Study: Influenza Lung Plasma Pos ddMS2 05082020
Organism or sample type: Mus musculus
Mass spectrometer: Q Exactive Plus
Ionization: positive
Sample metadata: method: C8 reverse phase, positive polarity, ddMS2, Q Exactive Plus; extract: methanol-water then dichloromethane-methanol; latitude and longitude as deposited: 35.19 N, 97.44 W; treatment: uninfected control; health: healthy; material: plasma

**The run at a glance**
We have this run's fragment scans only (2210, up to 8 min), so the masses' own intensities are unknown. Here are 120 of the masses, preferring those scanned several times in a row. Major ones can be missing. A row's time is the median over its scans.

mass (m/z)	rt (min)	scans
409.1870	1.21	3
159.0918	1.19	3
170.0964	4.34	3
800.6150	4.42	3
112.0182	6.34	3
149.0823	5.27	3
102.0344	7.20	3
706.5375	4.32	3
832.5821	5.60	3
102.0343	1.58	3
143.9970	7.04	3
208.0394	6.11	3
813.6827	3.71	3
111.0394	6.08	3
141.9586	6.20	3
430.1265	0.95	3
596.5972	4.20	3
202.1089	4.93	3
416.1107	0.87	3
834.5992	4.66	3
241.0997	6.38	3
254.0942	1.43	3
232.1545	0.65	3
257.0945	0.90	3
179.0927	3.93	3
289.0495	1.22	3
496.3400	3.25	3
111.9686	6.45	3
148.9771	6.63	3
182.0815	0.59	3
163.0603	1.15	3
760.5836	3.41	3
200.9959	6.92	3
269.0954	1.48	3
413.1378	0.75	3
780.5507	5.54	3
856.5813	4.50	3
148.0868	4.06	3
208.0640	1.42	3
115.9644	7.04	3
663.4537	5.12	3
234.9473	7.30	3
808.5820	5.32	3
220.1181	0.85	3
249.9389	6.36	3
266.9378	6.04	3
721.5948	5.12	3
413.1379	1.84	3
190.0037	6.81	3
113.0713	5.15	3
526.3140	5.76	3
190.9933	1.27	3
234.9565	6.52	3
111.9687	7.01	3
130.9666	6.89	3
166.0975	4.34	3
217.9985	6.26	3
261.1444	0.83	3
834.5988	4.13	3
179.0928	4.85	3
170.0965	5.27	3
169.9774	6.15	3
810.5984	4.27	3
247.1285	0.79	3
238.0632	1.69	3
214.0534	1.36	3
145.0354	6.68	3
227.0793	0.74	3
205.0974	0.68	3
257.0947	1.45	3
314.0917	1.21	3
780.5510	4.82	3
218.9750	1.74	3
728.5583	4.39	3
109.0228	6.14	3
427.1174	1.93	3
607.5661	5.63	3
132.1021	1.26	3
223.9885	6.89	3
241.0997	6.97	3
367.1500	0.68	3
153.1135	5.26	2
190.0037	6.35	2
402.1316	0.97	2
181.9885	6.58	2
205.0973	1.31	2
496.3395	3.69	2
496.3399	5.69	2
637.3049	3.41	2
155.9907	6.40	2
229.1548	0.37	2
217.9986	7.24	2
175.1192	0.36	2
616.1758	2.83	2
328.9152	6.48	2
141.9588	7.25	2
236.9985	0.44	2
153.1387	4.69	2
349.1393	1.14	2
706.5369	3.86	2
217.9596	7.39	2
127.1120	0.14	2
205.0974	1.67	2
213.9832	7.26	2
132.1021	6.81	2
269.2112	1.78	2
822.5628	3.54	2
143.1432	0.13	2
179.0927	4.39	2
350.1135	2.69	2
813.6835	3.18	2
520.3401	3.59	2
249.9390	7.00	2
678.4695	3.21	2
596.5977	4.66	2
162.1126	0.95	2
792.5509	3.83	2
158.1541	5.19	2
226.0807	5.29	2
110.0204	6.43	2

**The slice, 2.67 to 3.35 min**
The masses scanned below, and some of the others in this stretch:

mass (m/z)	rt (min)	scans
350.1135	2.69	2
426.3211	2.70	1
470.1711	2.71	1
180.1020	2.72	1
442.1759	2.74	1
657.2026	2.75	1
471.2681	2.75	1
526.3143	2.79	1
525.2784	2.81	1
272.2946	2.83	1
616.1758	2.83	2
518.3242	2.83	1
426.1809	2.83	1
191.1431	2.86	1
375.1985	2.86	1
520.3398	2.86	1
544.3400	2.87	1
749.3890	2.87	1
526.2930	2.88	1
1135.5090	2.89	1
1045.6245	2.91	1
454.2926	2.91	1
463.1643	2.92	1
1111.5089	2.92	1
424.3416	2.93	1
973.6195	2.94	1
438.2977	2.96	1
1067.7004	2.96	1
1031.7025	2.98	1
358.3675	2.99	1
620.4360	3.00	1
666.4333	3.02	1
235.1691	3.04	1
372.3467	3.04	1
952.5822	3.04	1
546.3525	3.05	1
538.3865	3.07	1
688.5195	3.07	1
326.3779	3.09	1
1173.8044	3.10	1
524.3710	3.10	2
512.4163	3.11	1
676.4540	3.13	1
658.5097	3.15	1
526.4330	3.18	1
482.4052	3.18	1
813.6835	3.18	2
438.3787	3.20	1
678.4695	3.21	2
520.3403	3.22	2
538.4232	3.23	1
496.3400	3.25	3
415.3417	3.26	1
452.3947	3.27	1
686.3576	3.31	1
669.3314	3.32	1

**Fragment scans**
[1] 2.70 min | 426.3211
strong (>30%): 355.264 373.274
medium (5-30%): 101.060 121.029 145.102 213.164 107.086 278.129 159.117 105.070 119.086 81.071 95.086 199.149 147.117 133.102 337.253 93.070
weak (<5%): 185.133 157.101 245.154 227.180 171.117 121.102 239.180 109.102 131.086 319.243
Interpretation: Level 2: cholic acid | C24H40O5 | [M+NH4]+ | CC(CCC(=O)O)C1CCC2C3C(O)CC4CC(O)CCC4(C)C3CC(O)C12C.
Annotated peaks: 81.071 C6H9+; 93.070 C7H9+; 95.086 C7H11+; 101.060 C5H9O2+ (*C(C)CCC(=O)O); 105.070 C8H9+; 107.086 C8H11+; 109.102 C8H13+; 119.086 C9H11+; 121.102 C9H13+; 131.086 C10H11+; 133.102 C10H13+; 145.102 C11H13+; 147.117 C11H15+; 157.101 C12H13+; 159.117 C12H15+; 171.117 C13H15+; 185.133 C14H17+; 199.149 C15H19+; 213.164 C16H21+; 355.264 C24H35O2+; 373.274 C24H37O3+

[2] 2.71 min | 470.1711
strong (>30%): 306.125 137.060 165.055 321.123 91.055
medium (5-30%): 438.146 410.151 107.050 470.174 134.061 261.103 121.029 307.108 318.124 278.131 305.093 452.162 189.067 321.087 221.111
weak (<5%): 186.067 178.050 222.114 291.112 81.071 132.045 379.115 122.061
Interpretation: Ion formula C27H24N3O5+; adduct and structure open.
Annotated peaks: 91.055 C7H7+; 107.050 C7H7O+; 121.029 C7H5O2+; 134.061 C8H8NO+; 137.060 C8H9O2+; 165.055 C9H9O3+; 178.050 C9H8NO3+; 186.067 C10H8N3O+; 189.067 C10H9N2O2+; 222.114 C12H16NO3+; 261.103 C17H13N2O+; 278.131 C17H16N3O+; 305.093 C18H13N2O3+; 306.125 C18H16N3O2+; 307.108 C18H15N2O3+; 410.151 C25H20N3O3+; 438.146 C26H20N3O4+; 452.162 C27H22N3O4+; 470.174 C27H24N3O5+ (precursor)
Chance of each structure for C27H23N3O5 [M+H]+: COC(c1ccc(O)cc1)C1(O)N=C2C(Cc3ccccc3)=NC(c3ccc(O)cc3)=CN2C1=O (in silico), p=0.15; COOC1(Cc2ccc(O)cc2)N=C2C(Cc3ccccc3)=NC(c3ccc(O)cc3)=CN2C1=O, p=0.03; other, p=0.82

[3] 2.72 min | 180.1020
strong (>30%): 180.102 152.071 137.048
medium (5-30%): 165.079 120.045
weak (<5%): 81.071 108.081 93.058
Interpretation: Tentatively ethyl 4-(methylamino)benzoate, CCOC(=O)c1ccc(NC)cc1 (C10H13NO2, [M+H]+).
Annotated peaks: 120.045 C7H6NO+; 137.048 C7H7NO2+•; 152.071 C8H10NO2+; 165.079 C9H11NO2+•; 180.102 C10H14NO2+ (precursor)
Chance of each structure for C10H13NO2 [M+H]+: ethyl 4-(methylamino)benzoate, CCOC(=O)c1ccc(NC)cc1, p=0.54; other, p=0.46

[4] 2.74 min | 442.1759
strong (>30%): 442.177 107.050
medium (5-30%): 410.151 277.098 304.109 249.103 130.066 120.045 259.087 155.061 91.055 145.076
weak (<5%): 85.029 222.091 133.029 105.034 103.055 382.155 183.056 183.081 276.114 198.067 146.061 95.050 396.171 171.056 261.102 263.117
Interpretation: C26H24N3O4+; most likely C26H23N3O4 as [M+H]+. No structure assigned.
Annotated peaks: 85.029 C4H5O2+; 91.055 C7H7+; 95.050 C6H7O+; 103.055 C8H7+; 105.034 C7H5O+; 107.050 C7H7O+; 120.045 C7H6NO+; 130.066 C9H8N+; 133.029 C8H5O2+; 145.076 C9H9N2+; 146.061 C9H8NO+; 155.061 C10H7N2+; 171.056 C10H7N2O+; 183.056 C11H7N2O+; 183.081 C13H11O+; 198.067 C11H8N3O+; 249.103 C16H13N2O+; 259.087 C17H11N2O+; 276.114 C17H14N3O+; 277.098 C17H13N2O2+; 304.109 C18H14N3O2+; 410.151 C25H20N3O3+; 442.177 C26H24N3O4+ (precursor)

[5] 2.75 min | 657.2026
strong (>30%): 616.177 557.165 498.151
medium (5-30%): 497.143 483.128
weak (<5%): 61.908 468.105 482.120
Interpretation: Tentative formulas, best first: C42H29N2O6+ 0.17. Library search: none.

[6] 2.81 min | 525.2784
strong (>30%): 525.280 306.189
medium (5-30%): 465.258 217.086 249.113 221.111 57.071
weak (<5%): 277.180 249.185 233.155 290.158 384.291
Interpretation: Fragments with one fitting formula: 57.071 C4H9+. Tentative formulas, best first: C30H41N2O4S+ 0.38. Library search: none.

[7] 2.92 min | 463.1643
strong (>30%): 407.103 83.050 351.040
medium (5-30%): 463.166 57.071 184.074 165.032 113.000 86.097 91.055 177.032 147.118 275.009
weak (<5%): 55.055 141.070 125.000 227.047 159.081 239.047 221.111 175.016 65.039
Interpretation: C20H33O8P2+; most likely C20H32O8P2 as [M+H]+. No structure assigned.
Annotated peaks: 55.055 C4H7+; 57.071 C4H9+; 83.050 C5H7O+; 91.055 C7H7+; 113.000 CH6O4P+; 125.000 C2H6O4P+; 141.070 C11H9+; 147.118 C11H15+; 165.032 C5H10O4P+; 177.032 C6H10O4P+; 275.009 C6H13O8P2+; 351.040 C12H17O8P2+; 407.103 C16H25O8P2+; 463.166 C20H33O8P2+ (precursor)
Chance of each structure for C20H32O8P2 [M+H]+: COP1(=O)OCC2(CO1)COP(=O)(Oc1ccc(C(C)(C)C)cc1C(C)(C)C)OC2 (in silico), p=0.16; other, p=0.84

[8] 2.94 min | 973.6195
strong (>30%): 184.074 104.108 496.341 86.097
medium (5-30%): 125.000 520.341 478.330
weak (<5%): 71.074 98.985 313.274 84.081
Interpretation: Fragments with one fitting formula: 104.108 C5H14NO+, 86.097 C5H12N+. Possible markers: 104.108 (choline). No confident formula. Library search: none.

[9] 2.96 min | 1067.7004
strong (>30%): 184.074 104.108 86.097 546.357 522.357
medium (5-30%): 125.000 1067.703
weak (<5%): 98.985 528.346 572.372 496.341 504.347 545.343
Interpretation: Fragments with one fitting formula: 104.108 C5H14NO+, 86.097 C5H12N+. Possible markers: 104.108 (choline). No confident formula. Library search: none.

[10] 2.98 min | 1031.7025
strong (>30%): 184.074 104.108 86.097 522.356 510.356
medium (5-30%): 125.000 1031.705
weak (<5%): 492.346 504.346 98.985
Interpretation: Fragments with one fitting formula: 104.108 C5H14NO+, 86.097 C5H12N+. Possible markers: 104.108 (choline). No confident formula. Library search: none.

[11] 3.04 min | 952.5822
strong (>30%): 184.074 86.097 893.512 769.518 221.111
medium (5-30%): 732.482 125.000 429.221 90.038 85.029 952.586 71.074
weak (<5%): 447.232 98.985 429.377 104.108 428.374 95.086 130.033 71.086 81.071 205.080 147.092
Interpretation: Precursor loses C3H9N to 893.512. Fragments with one fitting formula: 86.097 C5H12N+, 85.029 C4H5O2+. No confident formula. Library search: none.

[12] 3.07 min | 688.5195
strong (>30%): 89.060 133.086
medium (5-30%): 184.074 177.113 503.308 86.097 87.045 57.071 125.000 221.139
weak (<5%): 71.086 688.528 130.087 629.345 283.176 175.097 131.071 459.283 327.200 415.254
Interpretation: C34H74NO12+; most likely C34H70O12 as [M+NH4]+. No structure assigned.
Annotated peaks: 57.071 C4H9+; 87.045 C4H7O2+; 89.060 C4H9O2+; 133.086 C6H13O3+; 177.113 C8H17O4+; 221.139 C10H21O5+; 503.308 C22H47O12+; 688.528 C34H74NO12+ (precursor)
Chance of each structure for C34H70O12 [M+NH4]+: CCCCCCCCCCCCOCCOCCOCCOCCOCCOCCOCCOCCOCCOCCOCCO, p=0.36; CCCCCCCCCCC(C)OCCOCCOCCOCCOCCOCCOCCOCCOCCOCCOCCO (in silico), p=0.04; other, p=0.60

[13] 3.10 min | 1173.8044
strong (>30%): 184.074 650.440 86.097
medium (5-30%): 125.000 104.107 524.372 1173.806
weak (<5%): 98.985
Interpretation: Fragments with one fitting formula: 104.107 C5H14NO+, 86.097 C5H12N+. Possible markers: 104.107 (choline). No confident formula. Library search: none.

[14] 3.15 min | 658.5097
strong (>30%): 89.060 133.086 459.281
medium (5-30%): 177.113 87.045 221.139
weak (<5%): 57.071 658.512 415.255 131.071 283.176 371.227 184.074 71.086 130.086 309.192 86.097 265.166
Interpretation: C33H72NO11+; most likely C33H68O11 as [M+NH4]+. No structure assigned. Class: Organooxygen compounds.
Annotated peaks: 57.071 C4H9+; 87.045 C4H7O2+; 89.060 C4H9O2+; 133.086 C6H13O3+; 177.113 C8H17O4+; 221.139 C10H21O5+; 459.281 C20H43O11+; 658.512 C33H72NO11+ (precursor)
Chance of each structure for C33H68O11 [M+NH4]+: C13-Alcohol-10-ethoxylate, CCCCCCCCCCCCCOCCOCCOCCOCCOCCOCCOCCOCCOCCOCCO, p=0.23; CCCCCCCCCCCC(C)OCCOCCOCCOCCOCCOCCOCCOCCOCCOCCO, p=0.20; CC(C)CCCCCCCCCCOCCOCCOCCOCCOCCOCCOCCOCCOCCOCCO, p=0.05; other, p=0.52

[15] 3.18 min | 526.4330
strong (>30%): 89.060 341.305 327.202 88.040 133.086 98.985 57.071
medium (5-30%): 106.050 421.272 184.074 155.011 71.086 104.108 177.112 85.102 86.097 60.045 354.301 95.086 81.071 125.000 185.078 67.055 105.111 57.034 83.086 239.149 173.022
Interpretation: Tentative composition C27H60NO8+.
Annotated peaks: 57.034 C3H5O+; 57.071 C4H9+; 67.055 C5H7+; 71.086 C5H11+; 81.071 C6H9+; 83.086 C6H11+; 85.102 C6H13+; 95.086 C7H11+

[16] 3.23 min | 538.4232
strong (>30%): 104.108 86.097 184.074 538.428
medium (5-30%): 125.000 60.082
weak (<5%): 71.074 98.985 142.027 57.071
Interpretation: C28H61NO6P+; most likely C28H60NO6P as [M+H]+. No structure assigned.
Annotated peaks: 60.082 C3H10N+; 86.097 C5H12N+; 104.108 C5H14NO+; 125.000 C2H6O4P+; 184.074 C5H15NO4P+; 538.428 C28H61NO6P+ (precursor)

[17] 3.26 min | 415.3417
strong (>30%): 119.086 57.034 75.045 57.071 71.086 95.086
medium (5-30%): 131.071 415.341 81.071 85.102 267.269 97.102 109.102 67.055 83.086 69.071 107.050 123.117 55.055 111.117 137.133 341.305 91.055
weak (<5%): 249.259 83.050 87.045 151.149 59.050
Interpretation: C24H47O5+; most likely C24H46O5 as [M+H]+. No structure assigned.
Annotated peaks: 55.055 C4H7+; 57.034 C3H5O+; 57.071 C4H9+; 67.055 C5H7+; 69.071 C5H9+; 71.086 C5H11+; 75.045 C3H7O2+; 81.071 C6H9+; 83.086 C6H11+; 85.102 C6H13+; 91.055 C7H7+; 95.086 C7H11+; 97.102 C7H13+; 107.050 C7H7O+; 109.102 C8H13+; 111.117 C8H15+; 119.086 C9H11+; 123.117 C9H15+; 131.071 C6H11O3+; 137.133 C10H17+; 267.269 C18H35O+; 415.341 C24H47O5+ (precursor)
Chance of each structure for C24H48O6 [M+H-H2O]+: 3-(2,3-Dihydroxypropoxy)-2-hydroxypropyl stearate, CCCCCCCCCCCCCCCCCC(=O)OCC(O)COCC(O)CO, p=0.11; [2-(2,3-dihydroxypropoxy)-3-hydroxypropyl] octadecanoate, CCCCCCCCCCCCCCCCCC(=O)OCC(CO)OCC(O)CO, p=0.03; other, p=0.86

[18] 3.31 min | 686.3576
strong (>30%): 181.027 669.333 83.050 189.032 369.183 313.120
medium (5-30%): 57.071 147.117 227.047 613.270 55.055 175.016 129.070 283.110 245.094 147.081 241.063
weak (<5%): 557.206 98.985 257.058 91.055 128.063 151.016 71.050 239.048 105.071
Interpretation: Tentative composition C34H58NO9P2+.
Annotated peaks: 55.055 C4H7+; 57.071 C4H9+; 83.050 C5H7O+; 91.055 C7H7+; 98.985 H4O4P+; 129.070 C10H9+; 147.081 C10H11O+; 147.117 C11H15+; 175.016 C6H8O4P+; 181.027 C5H10O5P+; 189.032 C7H10O4P+; 227.047 C10H12O4P+; 245.094 C11H18O4P+; 257.058 C11H14O5P+; 283.110 C14H20O4P+; 313.120 C15H22O5P+; 369.183 C19H30O5P+; 669.333 C34H55O9P2+
Chance of each structure for C34H54O9P2 [M+NH4]+: COP(=O)(OCC1(CO)COP(=O)(Oc2ccc(C(C)(C)C)cc2C(C)(C)C)OC1)Oc1ccc(C(C)(C)C)cc1C(C)(C)C (in silico), p=0.11; other, p=0.89

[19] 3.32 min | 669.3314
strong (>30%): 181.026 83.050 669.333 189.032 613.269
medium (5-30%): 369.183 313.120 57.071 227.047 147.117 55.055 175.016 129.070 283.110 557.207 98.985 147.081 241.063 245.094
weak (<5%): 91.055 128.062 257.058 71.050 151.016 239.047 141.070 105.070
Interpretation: C34H55O9P2+; most likely C34H54O9P2 as [M+H]+. No structure assigned.
Annotated peaks: 55.055 C4H7+; 57.071 C4H9+; 83.050 C5H7O+; 91.055 C7H7+; 98.985 H4O4P+; 129.070 C10H9+; 147.081 C10H11O+; 147.117 C11H15+; 175.016 C6H8O4P+; 181.026 C5H10O5P+; 189.032 C7H10O4P+; 227.047 C10H12O4P+; 241.063 C11H14O4P+; 283.110 C14H20O4P+; 369.183 C19H30O5P+; 557.207 C26H39O9P2+; 669.333 C34H55O9P2+ (precursor)
Chance of each structure for C34H54O9P2 [M+H]+: COP(=O)(OCC1(CO)COP(=O)(Oc2ccc(C(C)(C)C)cc2C(C)(C)C)OC1)Oc1ccc(C(C)(C)C)cc1C(C)(C)C (in silico), p=0.19; other, p=0.81

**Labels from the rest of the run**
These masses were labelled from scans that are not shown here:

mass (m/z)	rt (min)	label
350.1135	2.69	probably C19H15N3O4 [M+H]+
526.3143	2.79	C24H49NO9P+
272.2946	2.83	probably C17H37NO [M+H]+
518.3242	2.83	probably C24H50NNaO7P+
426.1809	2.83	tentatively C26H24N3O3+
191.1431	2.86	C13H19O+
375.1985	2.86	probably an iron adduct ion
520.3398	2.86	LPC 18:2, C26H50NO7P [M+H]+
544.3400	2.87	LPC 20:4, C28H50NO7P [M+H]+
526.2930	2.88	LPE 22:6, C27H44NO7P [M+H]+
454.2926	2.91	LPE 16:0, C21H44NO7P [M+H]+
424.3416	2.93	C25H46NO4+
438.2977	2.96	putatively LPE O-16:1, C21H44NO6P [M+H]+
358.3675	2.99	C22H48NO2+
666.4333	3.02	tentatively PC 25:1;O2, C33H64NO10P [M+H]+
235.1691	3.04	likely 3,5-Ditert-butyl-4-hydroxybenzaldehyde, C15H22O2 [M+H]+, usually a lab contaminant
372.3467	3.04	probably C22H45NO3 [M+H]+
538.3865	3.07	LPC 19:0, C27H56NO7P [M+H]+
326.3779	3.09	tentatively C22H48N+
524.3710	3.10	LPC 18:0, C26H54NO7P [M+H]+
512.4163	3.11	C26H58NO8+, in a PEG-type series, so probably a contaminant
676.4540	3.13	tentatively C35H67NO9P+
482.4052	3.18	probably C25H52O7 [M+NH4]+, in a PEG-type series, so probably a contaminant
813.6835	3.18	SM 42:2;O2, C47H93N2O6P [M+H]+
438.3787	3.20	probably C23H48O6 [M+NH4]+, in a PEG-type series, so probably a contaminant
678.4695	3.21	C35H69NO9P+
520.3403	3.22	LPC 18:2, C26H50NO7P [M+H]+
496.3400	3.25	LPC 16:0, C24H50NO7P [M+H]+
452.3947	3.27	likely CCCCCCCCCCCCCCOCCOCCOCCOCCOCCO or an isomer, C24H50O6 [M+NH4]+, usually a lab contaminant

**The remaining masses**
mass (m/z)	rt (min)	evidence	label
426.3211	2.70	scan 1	putatively cholic acid, C24H40O5 [M+NH4]+
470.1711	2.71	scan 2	C27H24N3O5+
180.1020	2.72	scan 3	tentatively ethyl 4-(methylamino)benzoate, C10H13NO2 [M+H]+
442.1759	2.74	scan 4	probably C26H23N3O4 [M+H]+
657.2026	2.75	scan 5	unknown
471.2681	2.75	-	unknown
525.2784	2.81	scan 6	unknown
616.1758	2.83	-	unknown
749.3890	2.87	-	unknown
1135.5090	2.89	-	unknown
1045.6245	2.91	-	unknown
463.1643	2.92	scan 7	probably C20H32O8P2 [M+H]+
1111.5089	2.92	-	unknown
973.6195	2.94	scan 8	unknown
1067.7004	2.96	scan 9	unknown
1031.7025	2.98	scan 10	unknown
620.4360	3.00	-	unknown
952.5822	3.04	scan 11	unknown
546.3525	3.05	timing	probably [M+Na]+ of the molecule that gives 524.3710 (LPC 18:0)
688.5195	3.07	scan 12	probably C34H70O12 [M+NH4]+, in a PEG-type series, so probably a contaminant
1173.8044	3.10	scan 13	unknown
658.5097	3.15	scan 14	probably C33H68O11 [M+NH4]+
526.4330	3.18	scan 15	tentatively C27H60NO8+, in a PEG-type series, so probably a contaminant
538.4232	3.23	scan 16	probably C28H60NO6P [M+H]+
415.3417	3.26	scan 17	probably C24H46O5 [M+H]+
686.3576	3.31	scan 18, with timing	probably [M+NH4]+ of the molecule that gives 669.3314 (C34H54O9P2)
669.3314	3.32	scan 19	probably C34H54O9P2 [M+H]+

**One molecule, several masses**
- At 3.10 min, 2 masses probably come from one molecule, LPC 18:0 (C26H54NO7P): 524.3710 [M+H]+ and 546.3525 [M+Na]+.
- At 3.32 min, 2 masses probably come from one molecule, C34H54O9P2: 669.3314 [M+H]+ and 686.3576 [M+NH4]+.